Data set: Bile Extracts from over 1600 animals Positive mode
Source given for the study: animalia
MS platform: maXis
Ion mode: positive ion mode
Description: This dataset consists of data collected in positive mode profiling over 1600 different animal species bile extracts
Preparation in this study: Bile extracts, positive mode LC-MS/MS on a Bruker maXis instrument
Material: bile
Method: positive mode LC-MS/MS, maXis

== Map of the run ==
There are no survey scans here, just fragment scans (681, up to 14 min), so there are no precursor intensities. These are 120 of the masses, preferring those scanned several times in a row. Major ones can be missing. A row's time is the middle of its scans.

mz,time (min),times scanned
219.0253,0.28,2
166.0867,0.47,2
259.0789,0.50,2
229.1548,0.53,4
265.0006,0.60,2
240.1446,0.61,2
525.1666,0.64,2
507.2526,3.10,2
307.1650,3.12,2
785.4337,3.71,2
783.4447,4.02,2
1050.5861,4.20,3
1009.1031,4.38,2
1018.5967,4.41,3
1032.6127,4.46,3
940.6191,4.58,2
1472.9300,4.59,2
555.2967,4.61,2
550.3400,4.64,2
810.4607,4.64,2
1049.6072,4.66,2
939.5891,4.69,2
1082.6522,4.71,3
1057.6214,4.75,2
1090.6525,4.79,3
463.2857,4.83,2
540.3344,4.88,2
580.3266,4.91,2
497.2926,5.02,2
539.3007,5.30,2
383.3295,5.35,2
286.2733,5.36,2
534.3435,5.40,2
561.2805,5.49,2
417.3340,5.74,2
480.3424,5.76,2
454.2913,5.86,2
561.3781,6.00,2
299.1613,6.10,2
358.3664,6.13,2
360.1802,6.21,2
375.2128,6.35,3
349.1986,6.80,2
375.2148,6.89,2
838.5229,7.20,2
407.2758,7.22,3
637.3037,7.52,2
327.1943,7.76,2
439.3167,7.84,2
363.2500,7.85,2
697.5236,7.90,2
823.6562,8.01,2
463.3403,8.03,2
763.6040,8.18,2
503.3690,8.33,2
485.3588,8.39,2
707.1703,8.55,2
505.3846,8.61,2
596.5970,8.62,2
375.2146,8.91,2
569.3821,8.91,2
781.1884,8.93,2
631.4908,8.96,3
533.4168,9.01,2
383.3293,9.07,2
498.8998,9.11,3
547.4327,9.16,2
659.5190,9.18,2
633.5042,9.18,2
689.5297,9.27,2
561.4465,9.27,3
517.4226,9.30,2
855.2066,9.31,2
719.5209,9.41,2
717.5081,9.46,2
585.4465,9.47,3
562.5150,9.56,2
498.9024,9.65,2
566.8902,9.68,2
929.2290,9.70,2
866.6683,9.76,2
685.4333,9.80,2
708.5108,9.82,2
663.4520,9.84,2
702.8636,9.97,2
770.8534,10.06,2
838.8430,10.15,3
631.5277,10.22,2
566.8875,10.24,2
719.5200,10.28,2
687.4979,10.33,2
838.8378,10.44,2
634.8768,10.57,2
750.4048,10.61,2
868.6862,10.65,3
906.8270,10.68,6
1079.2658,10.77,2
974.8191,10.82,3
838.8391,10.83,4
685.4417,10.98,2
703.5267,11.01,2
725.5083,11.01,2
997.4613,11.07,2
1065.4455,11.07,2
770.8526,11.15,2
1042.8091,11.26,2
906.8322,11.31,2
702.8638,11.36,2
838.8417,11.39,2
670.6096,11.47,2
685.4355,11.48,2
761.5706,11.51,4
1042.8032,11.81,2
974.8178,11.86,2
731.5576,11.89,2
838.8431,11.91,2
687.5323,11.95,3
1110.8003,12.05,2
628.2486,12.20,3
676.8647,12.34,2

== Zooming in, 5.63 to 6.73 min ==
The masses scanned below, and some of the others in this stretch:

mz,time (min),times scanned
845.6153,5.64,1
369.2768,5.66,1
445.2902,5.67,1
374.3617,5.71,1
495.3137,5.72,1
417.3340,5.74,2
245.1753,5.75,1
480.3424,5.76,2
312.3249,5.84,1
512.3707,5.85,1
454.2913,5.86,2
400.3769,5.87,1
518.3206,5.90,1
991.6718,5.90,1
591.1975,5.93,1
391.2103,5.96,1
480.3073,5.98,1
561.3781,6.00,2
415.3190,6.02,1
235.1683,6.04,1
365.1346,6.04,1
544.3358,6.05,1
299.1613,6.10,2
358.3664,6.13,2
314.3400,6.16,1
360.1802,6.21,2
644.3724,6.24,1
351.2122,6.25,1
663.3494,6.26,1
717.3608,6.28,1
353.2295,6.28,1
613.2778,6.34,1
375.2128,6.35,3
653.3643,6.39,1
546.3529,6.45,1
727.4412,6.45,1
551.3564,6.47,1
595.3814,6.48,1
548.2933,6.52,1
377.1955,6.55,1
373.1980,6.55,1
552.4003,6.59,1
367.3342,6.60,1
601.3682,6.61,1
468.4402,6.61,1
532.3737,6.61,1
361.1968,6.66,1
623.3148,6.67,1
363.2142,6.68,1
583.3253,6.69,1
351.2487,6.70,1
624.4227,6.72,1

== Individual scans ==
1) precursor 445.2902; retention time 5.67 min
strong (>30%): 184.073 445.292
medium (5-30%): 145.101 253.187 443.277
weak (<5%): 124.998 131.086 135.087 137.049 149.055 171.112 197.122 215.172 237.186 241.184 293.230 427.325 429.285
Small ions: 131.086 C10H11+.

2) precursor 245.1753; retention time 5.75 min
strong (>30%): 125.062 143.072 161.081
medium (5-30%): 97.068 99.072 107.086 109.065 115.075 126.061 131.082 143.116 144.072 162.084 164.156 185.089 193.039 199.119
Best ion formula, uncertain: C13H25O4+. Estimated probability 0.66.
Assigned peaks:
  107.086: C8H11+
  109.065: C7H9O+
  115.075: C6H11O2+
  143.072: C7H11O3+
  161.081: C7H13O4+ (C6H12 lost)
Structure candidates for C13H24O4 [M+H]+, most likely first:
  dipropan-2-yl heptanedioate, CC(C)OC(=O)CCCCCC(=O)OC(C)C (0.28)
  dipropyl heptanedioate, CCCOC(=O)CCCCCC(=O)OCCC (0.04)
  not listed (0.68)

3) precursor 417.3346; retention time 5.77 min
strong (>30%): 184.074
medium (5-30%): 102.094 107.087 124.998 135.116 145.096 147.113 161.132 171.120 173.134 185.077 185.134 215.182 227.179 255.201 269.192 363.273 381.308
Small ions: 173.134 C13H17+, 145.096 C6H13N2O2+, 107.087 C8H11+.

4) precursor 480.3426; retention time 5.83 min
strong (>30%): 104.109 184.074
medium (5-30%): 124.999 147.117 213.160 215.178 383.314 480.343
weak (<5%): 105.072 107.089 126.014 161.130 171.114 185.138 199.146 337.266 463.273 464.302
A weak lead: LPC O-16:1, C24H50NO6P, [M+H]+. Estimated probability 0.66.
Assigned peaks:
  124.999: C2H6O4P+
  147.117: C11H15+
  184.074: C5H15NO4P+
  480.343: precursor

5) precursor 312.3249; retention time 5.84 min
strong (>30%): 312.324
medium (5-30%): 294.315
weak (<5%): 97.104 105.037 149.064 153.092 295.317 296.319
Ion C20H42NO+, likely [M+H]+ of C20H41NO; structure open. Estimated probability 0.84.
Assigned peaks:
  294.315: C20H40N+ (H2O lost)
  312.324: precursor

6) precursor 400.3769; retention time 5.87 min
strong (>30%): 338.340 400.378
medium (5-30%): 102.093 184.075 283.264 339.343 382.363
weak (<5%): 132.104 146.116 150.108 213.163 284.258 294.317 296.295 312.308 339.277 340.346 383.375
[M+H]+ of C24H49NO3; a weak lead is CCCCCCCCC=CCCCCCCCCN(CCO)CCOCCO or something close to it. Estimated probability 0.70.
Assigned peaks:
  102.093: C5H12NO+
  283.264: C18H35O2+
  338.340: C22H44NO+ (C2H6O2 lost)
  400.378: precursor

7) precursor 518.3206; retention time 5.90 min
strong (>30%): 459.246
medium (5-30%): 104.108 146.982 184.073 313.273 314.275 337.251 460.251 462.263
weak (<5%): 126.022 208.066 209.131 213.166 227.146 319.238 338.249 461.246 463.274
Lipid LPC 16:0 (C24H50NO7P, [M+Na]+); chains and positions are not fixed. Estimated probability 0.94.
Assigned peaks:
  104.108: C5H14NO+
  146.982: C2H5NaO4P+
  313.273: C19H37O3+
  459.246: C21H41NaO7P+ (C3H9N lost)
  462.263: C20H42NNaO7P+ (C4H8 lost)

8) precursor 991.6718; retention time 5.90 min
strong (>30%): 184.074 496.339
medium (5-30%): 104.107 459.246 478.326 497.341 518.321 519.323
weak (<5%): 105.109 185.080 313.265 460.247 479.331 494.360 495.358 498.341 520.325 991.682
Appears at about the same time as scan 7, and the two masses fit one molecule, C24H50NO7P, as [M+Na]+ there and [2M+H]+ here. The ion is then C48H101N2O14P2+.
Assigned peaks:
  104.107: C5H14NO+
  184.074: C5H15NO4P+
  991.682: precursor

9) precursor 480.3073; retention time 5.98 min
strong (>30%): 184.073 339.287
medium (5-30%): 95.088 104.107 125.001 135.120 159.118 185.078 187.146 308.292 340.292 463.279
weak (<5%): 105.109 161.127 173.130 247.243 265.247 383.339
The ion is C23H47NO7P+. Estimated probability 1.00. Likely class: Glycerophospholipids.
Assigned peaks:
  104.107: C5H14NO+
  125.001: C2H6O4P+
  159.118: C12H15+
  184.073: C5H15NO4P+
  247.243: C18H31+
  339.287: C21H39O3+

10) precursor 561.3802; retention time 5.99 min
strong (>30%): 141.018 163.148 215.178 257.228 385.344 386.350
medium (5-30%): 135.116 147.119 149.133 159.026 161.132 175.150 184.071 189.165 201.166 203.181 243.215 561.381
Best ion formula, uncertain: C33H53O7+. Estimated probability 0.53.
Assigned peaks:
  135.116: C10H15+
  141.018: C6H5O4+
  149.133: C11H17+
  161.132: C12H17+
  163.148: C12H19+
  175.150: C13H19+
  189.165: C14H21+
  201.166: C15H21+
  203.181: C15H23+
  215.178: C16H23+
  257.228: C19H29+
  561.381: precursor

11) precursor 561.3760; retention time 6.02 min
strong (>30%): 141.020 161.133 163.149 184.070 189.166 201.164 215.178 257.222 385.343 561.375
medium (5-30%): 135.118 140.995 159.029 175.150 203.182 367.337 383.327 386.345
Neutral losses: C6H8O6 to 385.343. Small ions: 163.149 C12H19+, 161.133 C12H17+, 135.118 C10H15+.

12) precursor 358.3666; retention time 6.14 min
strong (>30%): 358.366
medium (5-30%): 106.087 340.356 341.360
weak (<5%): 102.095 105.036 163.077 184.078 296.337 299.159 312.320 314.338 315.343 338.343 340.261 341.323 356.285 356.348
The ion is C22H48NO2+. A better scan would help confirm this. Estimated probability 0.98.
Assigned peaks:
  106.087: C4H12NO2+
  340.356: C22H46NO+ (H2O lost)
  358.366: precursor
Structure candidates for C22H44O2 [M+NH4]+, most likely first:
  behenic-acid, CCCCCCCCCCCCCCCCCCCCCC(=O)O (0.25)
  not listed (0.75)

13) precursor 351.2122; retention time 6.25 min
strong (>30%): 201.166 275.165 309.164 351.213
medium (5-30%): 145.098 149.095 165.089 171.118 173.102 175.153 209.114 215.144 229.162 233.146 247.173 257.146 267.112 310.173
Small ions: 171.118 C13H15+.

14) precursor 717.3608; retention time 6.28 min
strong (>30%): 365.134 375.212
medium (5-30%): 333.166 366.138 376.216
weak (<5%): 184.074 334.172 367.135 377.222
Ranked ion formulas (unconfirmed): C40H54NaO10+ 0.12.

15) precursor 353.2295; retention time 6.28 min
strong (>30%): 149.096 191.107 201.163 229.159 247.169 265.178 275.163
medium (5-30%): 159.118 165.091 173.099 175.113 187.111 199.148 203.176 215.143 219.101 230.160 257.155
Best ion formula, uncertain: C20H33O5+. A better scan would help confirm this. Estimated probability 0.77.
Assigned peaks:
  149.096: C10H13O+
  159.118: C12H15+
  165.091: C10H13O2+
  175.113: C12H15O+
  187.111: C13H15O+
  191.107: C12H15O2+
  201.163: C15H21+
  247.169: C16H23O2+
  257.155: C17H21O2+
  275.163: C17H23O3+

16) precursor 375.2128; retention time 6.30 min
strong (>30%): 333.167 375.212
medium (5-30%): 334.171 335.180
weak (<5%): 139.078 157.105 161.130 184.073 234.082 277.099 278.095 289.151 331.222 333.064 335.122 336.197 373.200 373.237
Best ion formula, uncertain: C20H32NaO5+. This ion alone may not settle the call. Estimated probability 0.76.
Assigned peaks:
  333.167: C17H26NaO5+ (C3H6 lost)
  375.212: precursor

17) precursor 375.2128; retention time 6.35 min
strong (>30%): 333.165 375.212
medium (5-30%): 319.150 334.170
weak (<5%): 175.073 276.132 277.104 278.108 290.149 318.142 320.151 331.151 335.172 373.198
Best ion formula, uncertain: C20H32NaO5+. This ion alone may not settle the call. Estimated probability 0.70.
Assigned peaks:
  277.104: C13H18NaO5+ (C7H14 lost)
  319.150: C16H24NaO5+ (C4H8 lost)
  333.165: C17H26NaO5+ (C3H6 lost)
  375.212: precursor

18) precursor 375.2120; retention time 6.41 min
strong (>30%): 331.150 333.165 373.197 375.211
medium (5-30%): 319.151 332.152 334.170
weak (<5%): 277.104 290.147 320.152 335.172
Ranked ion formulas (unconfirmed): C29H27+ 0.36; C17H31N2O7+ 0.09. Neutral losses: C3H6 to 333.165, C4H8 to 319.151.

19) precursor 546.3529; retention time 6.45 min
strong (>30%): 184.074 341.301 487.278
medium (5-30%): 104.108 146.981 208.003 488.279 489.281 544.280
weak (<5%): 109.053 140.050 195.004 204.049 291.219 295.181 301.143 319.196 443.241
A weak lead: LPC 18:0, C26H54NO7P, [M+Na]+. Estimated probability 0.51.
Assigned peaks:
  104.108: C5H14NO+
  301.143: C11H26O7P+
  487.278: C23H45NaO7P+ (C3H9N lost)

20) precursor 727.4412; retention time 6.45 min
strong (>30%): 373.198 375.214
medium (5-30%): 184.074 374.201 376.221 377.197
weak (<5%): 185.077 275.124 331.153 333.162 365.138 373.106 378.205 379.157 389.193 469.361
Best ion formula, uncertain: C40H64NaO10+. Estimated probability 0.77.

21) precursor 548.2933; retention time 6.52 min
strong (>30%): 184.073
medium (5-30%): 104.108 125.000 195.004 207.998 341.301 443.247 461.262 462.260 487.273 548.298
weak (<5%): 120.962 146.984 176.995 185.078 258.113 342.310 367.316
Best ion formula, uncertain: C24H48NNaO9P+. Estimated probability 0.58. Likely class: Glycerophospholipids.
Assigned peaks:
  104.108: C5H14NO+
  207.998: C3H8NNaO6P+
  461.262: C21H43NaO7P+ (C3H5NO2 lost)
  548.298: precursor

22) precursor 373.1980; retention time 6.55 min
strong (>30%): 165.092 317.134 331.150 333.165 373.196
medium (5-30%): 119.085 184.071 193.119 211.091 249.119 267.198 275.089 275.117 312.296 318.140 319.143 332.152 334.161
Best ion formula, uncertain: C20H30NaO5+. Estimated probability 0.84.
Assigned peaks:
  119.085: C9H11+
  165.092: C10H13O2+
  193.119: C10H18NaO2+
  267.198: C16H27O3+
  275.089: C13H16NaO5+ (C7H14 lost)
  331.150: C17H24NaO5+ (C3H6 lost)
  333.165: C17H26NaO5+ (C3H4 lost)
  373.196: precursor

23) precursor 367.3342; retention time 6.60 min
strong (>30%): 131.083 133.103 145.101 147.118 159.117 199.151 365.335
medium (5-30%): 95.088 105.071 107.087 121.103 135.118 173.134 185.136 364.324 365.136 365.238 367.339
Best ion formula, uncertain: C27H43+. Some main peaks are unassigned, so the spectrum may be mixed.

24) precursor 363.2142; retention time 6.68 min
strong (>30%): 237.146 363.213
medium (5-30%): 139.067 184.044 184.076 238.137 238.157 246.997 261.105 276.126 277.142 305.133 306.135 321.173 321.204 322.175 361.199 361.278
Best ion formula, uncertain: C16H31N2O7+. The call may need more than this one scan. Estimated probability 0.55.
Assigned peaks:
  184.076: C12H10NO+
  237.146: C9H21N2O5+
  277.142: C11H21N2O6+ (C5H10O lost)
  305.133: C12H21N2O7+ (C4H10 lost)
  321.204: C14H29N2O6+ (C2H2O lost)
  363.213: precursor

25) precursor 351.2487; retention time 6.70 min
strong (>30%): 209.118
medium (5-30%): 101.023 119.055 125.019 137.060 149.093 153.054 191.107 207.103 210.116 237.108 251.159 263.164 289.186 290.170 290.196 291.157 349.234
The ion is C19H36NaO4+. This ion alone may not settle the call. Some main peaks are unassigned, so the spectrum may be mixed.

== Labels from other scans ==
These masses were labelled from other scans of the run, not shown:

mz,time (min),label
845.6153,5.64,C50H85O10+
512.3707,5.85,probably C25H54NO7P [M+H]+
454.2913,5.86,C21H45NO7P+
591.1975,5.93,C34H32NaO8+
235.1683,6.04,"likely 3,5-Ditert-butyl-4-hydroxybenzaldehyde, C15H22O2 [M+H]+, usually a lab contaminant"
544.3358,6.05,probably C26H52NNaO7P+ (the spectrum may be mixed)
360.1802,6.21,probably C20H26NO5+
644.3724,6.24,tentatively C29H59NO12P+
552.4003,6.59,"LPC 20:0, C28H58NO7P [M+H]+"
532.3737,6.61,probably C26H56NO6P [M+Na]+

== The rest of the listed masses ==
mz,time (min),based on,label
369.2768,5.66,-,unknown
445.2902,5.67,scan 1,unknown
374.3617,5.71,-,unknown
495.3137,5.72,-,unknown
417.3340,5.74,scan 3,unknown
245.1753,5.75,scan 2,tentatively C13H25O4+
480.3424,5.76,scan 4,"tentatively LPC O-16:1, C24H50NO6P [M+H]+"
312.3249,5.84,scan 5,probably C20H41NO [M+H]+
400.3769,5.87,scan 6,"tentatively CCCCCCCCC=CCCCCCCCCN(CCO)CCOCCO or an isomer, C24H49NO3 [M+H]+, usually a lab contaminant"
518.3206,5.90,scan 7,"LPC 16:0, C24H50NO7P [M+Na]+"
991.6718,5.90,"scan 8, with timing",probably [2M+H]+ of the molecule that gives 518.3206 (LPC 16:0)
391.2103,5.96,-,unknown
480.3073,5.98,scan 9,C23H47NO7P+
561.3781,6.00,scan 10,tentatively C33H53O7+
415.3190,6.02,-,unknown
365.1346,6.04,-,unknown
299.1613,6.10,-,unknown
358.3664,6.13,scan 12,probably C22H48NO2+
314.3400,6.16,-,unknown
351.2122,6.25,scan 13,unknown
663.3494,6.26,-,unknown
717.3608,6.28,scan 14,unknown
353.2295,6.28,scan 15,tentatively C20H33O5+
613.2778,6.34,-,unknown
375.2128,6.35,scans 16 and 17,tentatively C20H32NaO5+
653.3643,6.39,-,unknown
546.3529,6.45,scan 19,"tentatively LPC 18:0, C26H54NO7P [M+Na]+"
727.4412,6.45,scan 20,tentatively C40H64NaO10+
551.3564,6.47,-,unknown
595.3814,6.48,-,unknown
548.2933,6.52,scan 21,tentatively C24H48NNaO9P+
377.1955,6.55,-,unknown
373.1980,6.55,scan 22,tentatively C20H30NaO5+
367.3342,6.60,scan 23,tentatively C27H43+ (the spectrum may be mixed)
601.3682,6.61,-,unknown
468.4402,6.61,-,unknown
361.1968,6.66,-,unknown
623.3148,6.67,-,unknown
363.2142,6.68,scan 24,tentatively C16H31N2O7+
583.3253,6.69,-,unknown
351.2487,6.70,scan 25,probably C19H36NaO4+ (the spectrum may be mixed)
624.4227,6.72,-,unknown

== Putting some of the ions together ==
- At 5.90 min, 2 masses probably come from one molecule, LPC 16:0 (C24H50NO7P): 518.3206 [M+Na]+ and 991.6718 [2M+H]+.